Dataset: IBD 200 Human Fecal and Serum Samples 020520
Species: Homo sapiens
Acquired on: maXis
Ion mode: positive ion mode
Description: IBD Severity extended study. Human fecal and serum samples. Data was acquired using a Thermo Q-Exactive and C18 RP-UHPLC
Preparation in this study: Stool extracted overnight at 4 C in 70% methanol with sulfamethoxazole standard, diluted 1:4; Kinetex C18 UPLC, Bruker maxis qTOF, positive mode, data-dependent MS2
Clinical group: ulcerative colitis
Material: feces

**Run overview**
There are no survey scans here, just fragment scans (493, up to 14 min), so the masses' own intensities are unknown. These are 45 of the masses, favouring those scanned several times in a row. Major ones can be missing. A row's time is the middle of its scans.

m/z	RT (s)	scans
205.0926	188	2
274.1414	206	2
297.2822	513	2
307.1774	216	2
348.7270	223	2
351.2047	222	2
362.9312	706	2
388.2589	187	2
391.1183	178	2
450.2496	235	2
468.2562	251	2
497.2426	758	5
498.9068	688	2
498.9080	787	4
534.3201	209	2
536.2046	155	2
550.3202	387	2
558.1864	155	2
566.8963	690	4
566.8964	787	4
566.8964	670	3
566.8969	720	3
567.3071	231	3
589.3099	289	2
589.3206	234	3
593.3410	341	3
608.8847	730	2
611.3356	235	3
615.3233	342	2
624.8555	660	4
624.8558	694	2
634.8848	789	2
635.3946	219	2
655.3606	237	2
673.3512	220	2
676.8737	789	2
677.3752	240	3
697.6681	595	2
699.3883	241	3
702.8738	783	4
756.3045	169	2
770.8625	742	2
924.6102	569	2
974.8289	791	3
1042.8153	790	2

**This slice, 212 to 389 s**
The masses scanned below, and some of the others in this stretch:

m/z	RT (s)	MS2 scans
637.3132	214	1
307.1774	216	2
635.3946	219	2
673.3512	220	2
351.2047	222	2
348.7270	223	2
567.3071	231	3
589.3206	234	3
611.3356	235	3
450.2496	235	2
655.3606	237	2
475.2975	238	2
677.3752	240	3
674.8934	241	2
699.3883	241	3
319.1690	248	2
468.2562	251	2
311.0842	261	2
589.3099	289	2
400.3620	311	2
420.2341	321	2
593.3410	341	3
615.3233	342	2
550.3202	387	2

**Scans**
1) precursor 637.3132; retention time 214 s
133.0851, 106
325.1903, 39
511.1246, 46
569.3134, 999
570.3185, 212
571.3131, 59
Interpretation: Ion formula probably C27H46N6NaO10+. This ion alone may not settle the call. (p = 0.60).
Peak assignments:
  571.3131 = C25H43N6O9+ loss of C2H3NaO
  133.0851 = C6H13O3+

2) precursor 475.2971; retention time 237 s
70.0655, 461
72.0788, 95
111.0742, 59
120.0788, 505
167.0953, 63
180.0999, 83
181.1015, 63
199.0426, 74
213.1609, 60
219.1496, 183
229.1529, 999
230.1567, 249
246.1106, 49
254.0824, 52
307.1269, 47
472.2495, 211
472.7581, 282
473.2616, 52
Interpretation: C25H39N4O5+; most likely C25H38N4O5 as [M+H]+. No structure assigned. This scan alone may not settle the call. (p = 0.71).
Structure candidates for C25H38N4O5 [M+H]+, most likely first:
  CCC(C)C(NC(=O)C1CCCN1C(=O)C(Cc1ccccc1)NC(=O)C(N)C(C)C)C(=O)O (in silico): 8%
  CC(C)CC(NC(=O)C1CCCN1C(=O)C(Cc1ccccc1)NC(=O)C(N)C(C)C)C(=O)O (in silico): 3%
  not listed: 89%
Peak assignments:
  307.1269 = C15H19N2O5+
  254.0824 = C15H12NO3+
  229.1529 = C11H21N2O3+
  219.1496 = C13H19N2O+
  213.1609 = C11H21N2O2+
  181.1015 = C14H13+
  72.0788 = C4H10N+
  70.0655 = C4H8N+

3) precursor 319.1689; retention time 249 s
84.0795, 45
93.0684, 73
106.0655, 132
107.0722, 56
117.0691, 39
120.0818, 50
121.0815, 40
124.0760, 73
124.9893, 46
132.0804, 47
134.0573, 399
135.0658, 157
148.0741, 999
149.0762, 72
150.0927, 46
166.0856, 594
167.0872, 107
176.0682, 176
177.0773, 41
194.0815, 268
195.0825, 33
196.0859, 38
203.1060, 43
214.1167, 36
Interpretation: C17H23N2O4+; most likely C17H22N2O4 as [M+H]+. No structure assigned. (p = 0.86).
Peak assignments:
  203.1060 = C13H15O2+
  194.0815 = C10H12NO3+
  166.0856 = C9H12NO2+
  150.0927 = C9H12NO+
  148.0741 = C9H10NO+
  135.0658 = C5H11O4+
  132.0804 = C9H10N+
  124.0760 = C7H10NO+
  120.0818 = C8H10N+
  106.0655 = C7H8N+
  93.0684 = C7H9+
  84.0795 = C5H10N+

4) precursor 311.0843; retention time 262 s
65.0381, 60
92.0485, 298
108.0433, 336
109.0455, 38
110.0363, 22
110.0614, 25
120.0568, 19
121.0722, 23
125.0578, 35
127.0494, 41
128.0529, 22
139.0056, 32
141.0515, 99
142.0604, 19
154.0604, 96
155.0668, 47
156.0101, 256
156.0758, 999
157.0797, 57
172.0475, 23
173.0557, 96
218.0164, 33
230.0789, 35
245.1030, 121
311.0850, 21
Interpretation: [M+H]+ of C12H14N4O4S; best candidate, uncertain: Sulfadimethoxine, COc1cc(NS(=O)(=O)c2ccc(N)cc2)nc(OC)n1. This scan alone may not settle the call. (p = 0.56).
Structure candidates for C12H14N4O4S [M+H]+, most likely first:
  Sulfadimethoxine, COc1cc(NS(=O)(=O)c2ccc(N)cc2)nc(OC)n1: 56%
  Sulfadoxine, COc1ncnc(NS(=O)(=O)c2ccc(N)cc2)c1OC: 5%
  sulphamoprine, COc1cc(OC)nc(NS(=O)(=O)c2ccc(N)cc2)n1: 4%
  not listed: 35%
Peak assignments:
  245.1030 = C12H13N4O2+ loss of H2O2S
  173.0557 = C6H9N2O4+
  156.0758 = C6H10N3O2+
  156.0101 = C6H6NO2S+
  154.0604 = C6H8N3O2+
  127.0494 = C5H7N2O2+
  108.0433 = C6H6NO+
  92.0485 = C6H6N+
  65.0381 = C5H5+

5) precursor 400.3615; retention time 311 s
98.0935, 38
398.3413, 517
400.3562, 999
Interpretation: Ion formula probably C27H46NO+. This scan alone may not settle the call.

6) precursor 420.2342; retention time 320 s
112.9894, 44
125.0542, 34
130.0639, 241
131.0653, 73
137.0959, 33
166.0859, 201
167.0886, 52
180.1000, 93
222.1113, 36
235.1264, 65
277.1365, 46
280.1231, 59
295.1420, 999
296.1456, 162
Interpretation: Ion formula probably C25H30N3O3+. (p = 0.61).
Peak assignments:
  295.1420 = C18H19N2O2+
  277.1365 = C18H17N2O+
  180.1000 = C10H14NO2+
  166.0859 = C9H12NO2+
  130.0639 = C9H8N+

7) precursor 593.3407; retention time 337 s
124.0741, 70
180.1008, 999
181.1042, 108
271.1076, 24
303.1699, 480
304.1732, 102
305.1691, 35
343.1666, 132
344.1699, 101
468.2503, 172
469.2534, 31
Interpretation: Ion formula probably C33H45N4O6+. This scan alone may not settle the call. (p = 0.57).
Structure candidates for C33H44N4O6 [M+H]+, most likely first:
  Urobilinogen, CCC1=C(C)C(Cc2[nH]c(Cc3[nH]c(CC4NC(=O)C(C)=C4CC)c(C)c3CCC(=O)O)c(CCC(=O)O)c2C)NC1=O: 34%
  CCC1=C(C)C(Cc2[nH]c(Cc3[nH]c(CC4NC(=O)C(CC)=C4C)c(C)c3CCC(=O)O)c(CCC(=O)O)c2C)NC1=O: 3%
  not listed: 63%
Peak assignments:
  303.1699 = C17H23N2O3+
  180.1008 = C10H14NO2+

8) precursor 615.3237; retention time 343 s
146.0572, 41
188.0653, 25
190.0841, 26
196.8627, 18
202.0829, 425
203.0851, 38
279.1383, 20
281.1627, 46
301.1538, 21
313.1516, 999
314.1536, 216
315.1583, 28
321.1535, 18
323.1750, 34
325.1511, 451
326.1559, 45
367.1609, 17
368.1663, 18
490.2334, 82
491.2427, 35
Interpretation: [M+Na]+ of C33H44N4O6, probably Urobilinogen, CCC1=C(C)C(Cc2[nH]c(Cc3[nH]c(CC4NC(=O)C(C)=C4CC)c(C)c3CCC(=O)O)c(CCC(=O)O)c2C)NC1=O. (p = 0.72).
Structure candidates for C33H44N4O6 [M+Na]+, most likely first:
  Urobilinogen, CCC1=C(C)C(Cc2[nH]c(Cc3[nH]c(CC4NC(=O)C(C)=C4CC)c(C)c3CCC(=O)O)c(CCC(=O)O)c2C)NC1=O: 72%
  CCC1=C(C)C(Cc2[nH]c(Cc3[nH]c(CC4NC(=O)C(CC)=C4C)c(C)c3CCC(=O)O)c(CCC(=O)O)c2C)NC1=O: 8%
  not listed: 20%

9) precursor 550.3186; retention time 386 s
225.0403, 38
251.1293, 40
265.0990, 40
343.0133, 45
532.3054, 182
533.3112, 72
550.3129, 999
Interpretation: C31H45NNaO6+; most likely C31H45NO6 as [M+Na]+. No structure assigned. This scan alone may not settle the call. (p = 0.78).
Structure candidates for C31H45NO6 [M+Na]+, most likely first:
  CC(CCC(=O)Nc1ccc(O)c(C(=O)O)c1)C1CCC2C3CCC4CC(O)CCC4(C)C3CC(O)C12C (in silico): 10%
  CC(CCC(=O)Nc1ccc(O)c(C(=O)O)c1)C1CCC2C3C(O)CC4CC(O)CCC4(C)C3CCC12C: 3%
  not listed: 87%
Peak assignments:
  550.3129 = precursor
  532.3054 = C31H43NNaO5+ loss of H2O
  251.1293 = C14H19O4+
  225.0403 = C10H9O6+

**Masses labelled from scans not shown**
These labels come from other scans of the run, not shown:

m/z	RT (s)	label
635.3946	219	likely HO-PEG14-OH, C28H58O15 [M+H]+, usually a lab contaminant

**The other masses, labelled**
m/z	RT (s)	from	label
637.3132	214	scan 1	tentatively C27H46N6NaO10+
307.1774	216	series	probably an ethoxylated polymer, in a series with steps of C2H4O
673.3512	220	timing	probably [M+K]+ of the molecule that gives 635.3946 (likely HO-PEG14-OH), usually a lab contaminant
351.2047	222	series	probably an ethoxylated polymer, in a series with steps of C2H4O
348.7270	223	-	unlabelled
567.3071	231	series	probably an ethoxylated polymer, in a series with steps of C2H4O
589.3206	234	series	probably an ethoxylated polymer, in a series with steps of C2H4O
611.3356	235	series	probably an ethoxylated polymer, in a series with steps of C2H4O
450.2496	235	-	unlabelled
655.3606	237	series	probably an ethoxylated polymer, in a series with steps of C2H4O
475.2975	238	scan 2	probably C25H38N4O5 [M+H]+
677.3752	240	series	probably an ethoxylated polymer, in a series with steps of C2H4O
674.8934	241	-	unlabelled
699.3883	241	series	probably an ethoxylated polymer, in a series with steps of C2H4O
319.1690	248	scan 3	probably C17H22N2O4 [M+H]+
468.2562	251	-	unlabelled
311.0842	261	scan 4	tentatively Sulfadimethoxine, C12H14N4O4S [M+H]+, often an added standard
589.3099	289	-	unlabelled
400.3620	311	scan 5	tentatively C27H46NO+
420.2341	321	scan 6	tentatively C25H30N3O3+
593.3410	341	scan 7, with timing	probably [M+H]+ of the molecule that gives 615.3233 (likely Urobilinogen)
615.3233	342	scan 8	likely Urobilinogen, C33H44N4O6 [M+Na]+
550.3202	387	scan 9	probably C31H45NO6 [M+Na]+

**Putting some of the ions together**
- At 219 s, 2 masses probably come from one molecule, likely HO-PEG14-OH (C28H58O15), usually a lab contaminant: 635.3946 [M+H]+ and 673.3512 [M+K]+.
- At 342 s, 2 masses probably come from one molecule, likely Urobilinogen (C33H44N4O6): 615.3233 [M+Na]+ and 593.3410 [M+H]+.